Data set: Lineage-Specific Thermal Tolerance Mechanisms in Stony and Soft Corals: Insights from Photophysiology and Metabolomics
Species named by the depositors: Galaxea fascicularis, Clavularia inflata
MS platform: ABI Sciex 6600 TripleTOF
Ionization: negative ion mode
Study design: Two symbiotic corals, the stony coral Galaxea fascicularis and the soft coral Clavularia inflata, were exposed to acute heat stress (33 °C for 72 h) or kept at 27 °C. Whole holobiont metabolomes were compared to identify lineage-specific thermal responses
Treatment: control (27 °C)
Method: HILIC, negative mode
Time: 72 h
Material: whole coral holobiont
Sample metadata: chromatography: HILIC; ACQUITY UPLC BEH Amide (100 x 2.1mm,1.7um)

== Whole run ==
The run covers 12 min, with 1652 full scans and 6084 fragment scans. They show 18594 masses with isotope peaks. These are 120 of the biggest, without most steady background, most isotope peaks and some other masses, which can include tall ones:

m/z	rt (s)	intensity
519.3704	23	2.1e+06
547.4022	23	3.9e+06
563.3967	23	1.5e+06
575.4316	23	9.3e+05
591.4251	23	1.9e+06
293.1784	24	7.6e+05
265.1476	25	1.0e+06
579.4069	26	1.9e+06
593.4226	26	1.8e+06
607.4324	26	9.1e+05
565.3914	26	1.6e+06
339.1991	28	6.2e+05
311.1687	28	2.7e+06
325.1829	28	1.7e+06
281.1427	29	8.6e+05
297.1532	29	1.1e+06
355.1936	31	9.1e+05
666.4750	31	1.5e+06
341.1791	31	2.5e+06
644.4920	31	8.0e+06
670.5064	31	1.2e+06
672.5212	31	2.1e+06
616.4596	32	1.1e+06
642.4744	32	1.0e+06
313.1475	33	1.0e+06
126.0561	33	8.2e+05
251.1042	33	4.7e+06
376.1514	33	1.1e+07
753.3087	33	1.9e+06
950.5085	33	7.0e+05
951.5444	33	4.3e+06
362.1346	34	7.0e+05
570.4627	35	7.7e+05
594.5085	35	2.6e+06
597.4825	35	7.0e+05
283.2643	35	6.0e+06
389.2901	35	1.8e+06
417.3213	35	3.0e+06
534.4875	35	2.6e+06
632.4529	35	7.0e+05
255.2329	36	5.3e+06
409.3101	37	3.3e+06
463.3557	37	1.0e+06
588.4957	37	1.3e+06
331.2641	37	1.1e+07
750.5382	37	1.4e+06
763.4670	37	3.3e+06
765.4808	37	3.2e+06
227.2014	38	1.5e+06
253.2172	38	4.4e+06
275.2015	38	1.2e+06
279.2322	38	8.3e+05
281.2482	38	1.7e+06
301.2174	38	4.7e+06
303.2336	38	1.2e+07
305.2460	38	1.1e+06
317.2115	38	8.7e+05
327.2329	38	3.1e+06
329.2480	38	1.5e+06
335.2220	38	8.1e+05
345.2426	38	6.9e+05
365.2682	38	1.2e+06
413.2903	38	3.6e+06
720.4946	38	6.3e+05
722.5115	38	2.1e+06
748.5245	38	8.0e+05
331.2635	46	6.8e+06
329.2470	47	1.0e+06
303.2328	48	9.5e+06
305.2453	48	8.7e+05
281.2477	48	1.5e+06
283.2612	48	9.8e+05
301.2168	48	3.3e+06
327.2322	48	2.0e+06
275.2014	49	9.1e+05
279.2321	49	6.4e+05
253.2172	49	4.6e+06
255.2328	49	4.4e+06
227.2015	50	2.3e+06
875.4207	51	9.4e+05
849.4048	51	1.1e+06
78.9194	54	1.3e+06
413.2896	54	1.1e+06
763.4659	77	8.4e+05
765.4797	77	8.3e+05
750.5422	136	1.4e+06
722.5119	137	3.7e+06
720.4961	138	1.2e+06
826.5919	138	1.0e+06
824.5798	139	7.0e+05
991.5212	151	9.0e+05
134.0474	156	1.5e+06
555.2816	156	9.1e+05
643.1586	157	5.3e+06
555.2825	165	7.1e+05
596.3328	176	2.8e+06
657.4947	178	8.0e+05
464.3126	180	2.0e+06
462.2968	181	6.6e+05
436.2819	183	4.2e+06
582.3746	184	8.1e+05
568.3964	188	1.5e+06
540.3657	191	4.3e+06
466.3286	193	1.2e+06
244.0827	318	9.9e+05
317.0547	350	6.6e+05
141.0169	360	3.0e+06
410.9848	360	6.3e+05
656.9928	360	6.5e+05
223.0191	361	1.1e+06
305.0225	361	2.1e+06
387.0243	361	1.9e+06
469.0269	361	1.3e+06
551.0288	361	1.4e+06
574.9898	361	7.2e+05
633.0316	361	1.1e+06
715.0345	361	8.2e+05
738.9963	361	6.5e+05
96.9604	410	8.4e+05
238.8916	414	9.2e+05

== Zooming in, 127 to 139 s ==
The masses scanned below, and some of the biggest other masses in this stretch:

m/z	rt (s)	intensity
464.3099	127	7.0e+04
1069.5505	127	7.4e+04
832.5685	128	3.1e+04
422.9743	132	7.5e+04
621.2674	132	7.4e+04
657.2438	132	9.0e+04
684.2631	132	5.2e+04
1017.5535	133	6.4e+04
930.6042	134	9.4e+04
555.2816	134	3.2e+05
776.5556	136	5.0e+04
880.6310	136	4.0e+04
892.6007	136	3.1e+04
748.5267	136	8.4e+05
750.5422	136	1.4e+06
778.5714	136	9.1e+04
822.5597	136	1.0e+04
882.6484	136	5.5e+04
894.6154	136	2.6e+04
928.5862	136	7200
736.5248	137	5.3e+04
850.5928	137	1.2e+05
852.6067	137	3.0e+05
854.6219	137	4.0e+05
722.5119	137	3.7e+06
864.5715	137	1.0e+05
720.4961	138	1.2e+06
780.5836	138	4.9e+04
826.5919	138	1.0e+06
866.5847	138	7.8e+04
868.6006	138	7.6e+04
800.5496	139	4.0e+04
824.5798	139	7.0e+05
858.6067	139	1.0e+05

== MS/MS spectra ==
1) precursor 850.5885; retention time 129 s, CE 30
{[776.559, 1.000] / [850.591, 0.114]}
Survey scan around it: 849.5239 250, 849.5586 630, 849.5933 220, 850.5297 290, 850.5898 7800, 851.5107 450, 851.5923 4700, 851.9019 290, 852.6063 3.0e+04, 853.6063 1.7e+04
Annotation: Probably PC O-38:6, C46H82NO7P, as [M+CH3COO]-. A better scan would help confirm this.
Peaks:
776.559: C45H79NO7P- (C3H6O2 lost)
850.591: precursor

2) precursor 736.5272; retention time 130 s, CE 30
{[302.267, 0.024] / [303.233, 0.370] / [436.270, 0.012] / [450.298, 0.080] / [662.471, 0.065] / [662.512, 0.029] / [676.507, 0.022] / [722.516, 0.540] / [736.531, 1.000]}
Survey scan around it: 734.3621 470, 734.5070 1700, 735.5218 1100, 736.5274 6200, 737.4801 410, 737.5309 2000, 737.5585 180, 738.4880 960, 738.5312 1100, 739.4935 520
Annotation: Probably PC O-34:5, C42H76NO7P, as [M-H]-.
Peaks:
303.233: C20H31O2-
450.298: C22H45NO6P-
676.507: C40H71NO5P- (C2H4O2 lost)
722.516: C41H73NO7P- (CH2 lost)
736.531: precursor

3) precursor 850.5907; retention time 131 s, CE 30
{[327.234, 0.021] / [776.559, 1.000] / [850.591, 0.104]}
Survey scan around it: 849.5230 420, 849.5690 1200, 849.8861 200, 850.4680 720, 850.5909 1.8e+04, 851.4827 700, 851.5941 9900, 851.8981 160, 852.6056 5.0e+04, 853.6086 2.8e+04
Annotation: Probably PC O-38:6, C46H82NO7P, as [M+CH3COO]-.
Peaks:
776.559: C45H79NO7P- (C3H6O2 lost)
850.591: precursor

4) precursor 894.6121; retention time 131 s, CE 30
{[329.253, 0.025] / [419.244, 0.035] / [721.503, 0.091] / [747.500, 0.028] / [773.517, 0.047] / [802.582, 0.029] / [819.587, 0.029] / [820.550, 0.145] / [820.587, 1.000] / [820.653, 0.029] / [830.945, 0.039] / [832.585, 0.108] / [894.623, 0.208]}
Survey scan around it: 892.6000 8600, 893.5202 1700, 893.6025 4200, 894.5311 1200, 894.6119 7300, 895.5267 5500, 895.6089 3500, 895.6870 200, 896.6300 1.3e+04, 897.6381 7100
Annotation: Probably PC 40:6, C48H84NO8P, as [M+CH3COO]-. What was isolated is the M+2 isotope of that ion.

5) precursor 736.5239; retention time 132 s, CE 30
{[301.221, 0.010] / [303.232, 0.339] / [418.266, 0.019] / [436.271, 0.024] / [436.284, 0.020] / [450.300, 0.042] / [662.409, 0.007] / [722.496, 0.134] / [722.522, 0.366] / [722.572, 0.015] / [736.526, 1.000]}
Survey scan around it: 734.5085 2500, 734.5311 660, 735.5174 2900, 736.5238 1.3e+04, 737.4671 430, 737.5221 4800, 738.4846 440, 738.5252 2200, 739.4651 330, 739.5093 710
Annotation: The ion is C42H75NO7P-.

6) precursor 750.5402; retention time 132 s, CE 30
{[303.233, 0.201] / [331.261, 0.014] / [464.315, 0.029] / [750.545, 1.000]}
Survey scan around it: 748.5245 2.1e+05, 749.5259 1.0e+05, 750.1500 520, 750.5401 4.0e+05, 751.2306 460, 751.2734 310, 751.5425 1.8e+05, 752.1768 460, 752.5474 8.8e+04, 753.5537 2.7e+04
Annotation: Lipid PE O-38:5 (C43H78NO7P, [M-H]-); chains and positions are not fixed.
Peaks:
303.233: C20H31O2-
331.261: C22H35O2-
464.315: C23H47NO6P-
750.545: precursor

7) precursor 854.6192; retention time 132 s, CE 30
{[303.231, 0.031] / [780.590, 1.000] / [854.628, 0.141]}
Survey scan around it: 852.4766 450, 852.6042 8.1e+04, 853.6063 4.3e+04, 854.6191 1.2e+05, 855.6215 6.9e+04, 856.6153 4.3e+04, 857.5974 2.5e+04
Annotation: C48H89NO9P-; most likely C46H86NO7P as [M+CH3COO]-. No structure assigned. Likely class: Glycerophospholipids.
Peaks:
780.590: C45H83NO7P- (C3H6O2 lost)
854.628: precursor

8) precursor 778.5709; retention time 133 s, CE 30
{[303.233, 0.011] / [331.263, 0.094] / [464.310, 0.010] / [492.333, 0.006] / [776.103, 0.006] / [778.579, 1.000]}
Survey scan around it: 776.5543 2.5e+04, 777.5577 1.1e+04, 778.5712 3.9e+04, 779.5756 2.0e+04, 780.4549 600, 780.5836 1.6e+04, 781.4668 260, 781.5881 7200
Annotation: Lipid PE O-40:5 (C45H82NO7P, [M-H]-); chains and positions are not fixed.
Peaks:
303.233: C20H31O2-
331.263: C22H35O2-
778.579: precursor

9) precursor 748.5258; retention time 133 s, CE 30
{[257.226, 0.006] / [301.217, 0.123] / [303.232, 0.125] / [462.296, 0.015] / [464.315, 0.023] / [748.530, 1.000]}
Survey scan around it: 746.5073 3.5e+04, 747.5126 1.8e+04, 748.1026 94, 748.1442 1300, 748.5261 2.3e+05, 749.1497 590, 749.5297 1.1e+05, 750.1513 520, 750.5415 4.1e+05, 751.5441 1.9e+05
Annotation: C43H75NO7P-; most likely C43H76NO7P as [M-H]-. No structure assigned. Likely class: Glycerophospholipids.
Peaks:
257.226: C19H29-
301.217: C20H29O2-
303.232: C20H31O2-
462.296: C23H45NO6P-
464.315: C23H47NO6P-
748.530: precursor

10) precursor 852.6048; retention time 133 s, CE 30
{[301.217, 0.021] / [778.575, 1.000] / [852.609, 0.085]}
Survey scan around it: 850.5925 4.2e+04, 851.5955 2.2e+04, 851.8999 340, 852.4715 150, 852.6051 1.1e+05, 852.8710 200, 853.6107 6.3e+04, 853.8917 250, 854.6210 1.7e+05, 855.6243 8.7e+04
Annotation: Probably PC O-38:5, C46H84NO7P, as [M+CH3COO]-.
Peaks:
778.575: C45H81NO7P- (C3H6O2 lost)
852.609: precursor

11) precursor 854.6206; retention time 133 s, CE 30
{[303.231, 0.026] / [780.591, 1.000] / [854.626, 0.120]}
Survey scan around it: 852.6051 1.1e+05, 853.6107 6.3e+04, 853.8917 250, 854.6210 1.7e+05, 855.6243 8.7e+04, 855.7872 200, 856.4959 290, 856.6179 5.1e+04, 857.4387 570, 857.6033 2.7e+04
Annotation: C48H89NO9P-; most likely C46H86NO7P as [M+CH3COO]-. No structure assigned. Likely class: Glycerophospholipids.
Peaks:
780.591: C45H83NO7P- (C3H6O2 lost)
854.626: precursor

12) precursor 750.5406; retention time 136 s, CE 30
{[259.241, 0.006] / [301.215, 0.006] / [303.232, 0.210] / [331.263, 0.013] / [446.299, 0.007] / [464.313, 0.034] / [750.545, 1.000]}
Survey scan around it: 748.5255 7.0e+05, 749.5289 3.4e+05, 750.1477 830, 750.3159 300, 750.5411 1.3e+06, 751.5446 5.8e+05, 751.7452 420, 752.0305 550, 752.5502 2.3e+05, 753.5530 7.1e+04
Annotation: Lipid PE O-38:5 (C43H78NO7P, [M-H]-); chains and positions are not fixed.
Peaks:
303.232: C20H31O2-
331.263: C22H35O2-
464.313: C23H47NO6P-
750.545: precursor

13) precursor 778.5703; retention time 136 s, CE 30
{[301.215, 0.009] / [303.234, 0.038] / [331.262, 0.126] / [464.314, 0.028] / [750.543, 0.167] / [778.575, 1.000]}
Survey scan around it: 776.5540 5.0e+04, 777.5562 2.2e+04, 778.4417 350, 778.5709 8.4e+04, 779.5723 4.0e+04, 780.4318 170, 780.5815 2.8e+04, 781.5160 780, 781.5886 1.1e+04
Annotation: Appears at about the same time as scan 10, which has this ion among its fragments, so it may be a piece broken off in the ion source. From this scan alone: C45H81NO7P-; most likely C45H82NO7P as [M-H]-. No structure assigned. Likely class: Glycerophospholipids.
Peaks:
301.215: C20H29O2-
303.234: C20H31O2-
331.262: C22H35O2-
464.314: C23H47NO6P-
750.543: C43H77NO7P- (C2H4 lost)
778.575: precursor

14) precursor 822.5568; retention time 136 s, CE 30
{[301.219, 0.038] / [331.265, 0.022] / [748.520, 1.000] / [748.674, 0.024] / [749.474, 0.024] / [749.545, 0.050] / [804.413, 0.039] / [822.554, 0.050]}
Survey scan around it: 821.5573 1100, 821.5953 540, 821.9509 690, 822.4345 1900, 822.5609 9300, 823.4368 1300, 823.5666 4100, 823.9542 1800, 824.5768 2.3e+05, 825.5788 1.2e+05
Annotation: Tentative composition C46H81NO9P-. This ion alone may not settle the call. Some main peaks are unassigned, so the spectrum may be mixed.

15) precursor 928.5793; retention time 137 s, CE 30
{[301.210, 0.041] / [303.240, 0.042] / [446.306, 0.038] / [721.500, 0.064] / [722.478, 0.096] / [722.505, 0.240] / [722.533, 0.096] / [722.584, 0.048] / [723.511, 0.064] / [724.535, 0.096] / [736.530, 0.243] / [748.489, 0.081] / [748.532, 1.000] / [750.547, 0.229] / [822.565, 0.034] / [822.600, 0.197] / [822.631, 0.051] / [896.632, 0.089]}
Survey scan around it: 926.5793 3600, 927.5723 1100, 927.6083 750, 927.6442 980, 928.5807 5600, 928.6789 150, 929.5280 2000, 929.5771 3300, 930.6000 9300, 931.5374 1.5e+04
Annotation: Tentative composition C50H88ClNO10P-. This ion alone may not settle the call.
Peaks:
722.505: C42H74ClNO4P-
723.511: C39H77ClO7P-

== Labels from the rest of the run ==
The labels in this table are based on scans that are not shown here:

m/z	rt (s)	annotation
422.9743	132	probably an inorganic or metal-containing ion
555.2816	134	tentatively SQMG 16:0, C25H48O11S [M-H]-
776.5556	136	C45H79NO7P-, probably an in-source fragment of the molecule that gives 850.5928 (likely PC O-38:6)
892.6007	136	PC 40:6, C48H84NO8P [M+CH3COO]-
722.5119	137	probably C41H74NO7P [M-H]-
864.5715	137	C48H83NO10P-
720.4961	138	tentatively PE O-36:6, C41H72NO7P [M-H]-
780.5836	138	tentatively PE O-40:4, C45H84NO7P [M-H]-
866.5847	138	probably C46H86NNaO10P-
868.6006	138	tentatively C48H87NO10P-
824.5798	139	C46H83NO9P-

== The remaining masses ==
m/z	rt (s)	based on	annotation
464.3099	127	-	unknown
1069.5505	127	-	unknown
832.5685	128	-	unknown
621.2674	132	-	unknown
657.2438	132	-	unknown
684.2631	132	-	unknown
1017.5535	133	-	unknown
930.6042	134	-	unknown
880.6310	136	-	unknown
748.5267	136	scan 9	probably C43H76NO7P [M-H]-
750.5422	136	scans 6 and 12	PE O-38:5, C43H78NO7P [M-H]-
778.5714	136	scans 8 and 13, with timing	PE O-40:5, C45H82NO7P [M-H]-, though it may just be an in-source fragment of the molecule that gives 852.6067 (likely PC O-38:5)
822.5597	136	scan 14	tentatively C46H81NO9P- (the spectrum may be mixed)
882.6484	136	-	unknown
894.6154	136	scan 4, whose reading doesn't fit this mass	unknown
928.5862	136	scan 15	tentatively C50H88ClNO10P-
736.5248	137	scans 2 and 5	likely PC O-34:5, C42H76NO7P [M-H]-
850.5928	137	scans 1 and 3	likely PC O-38:6, C46H82NO7P [M+CH3COO]-
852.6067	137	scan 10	likely PC O-38:5, C46H84NO7P [M+CH3COO]-
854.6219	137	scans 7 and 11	probably C46H86NO7P [M+CH3COO]-
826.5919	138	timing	probably [M+HCOO]- of the molecule that gives 780.5836 (tentatively PE O-40:4)
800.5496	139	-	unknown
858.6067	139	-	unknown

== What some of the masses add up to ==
- At 137 s, 2 masses probably come from one molecule, likely PC O-38:6 (C46H82NO7P): 850.5928 [M+CH3COO]- and 776.5556 fragment.
- At 138 s, 2 masses probably come from one molecule, tentatively PE O-40:4 (C45H84NO7P): 780.5836 [M-H]- and 826.5919 [M+HCOO]-.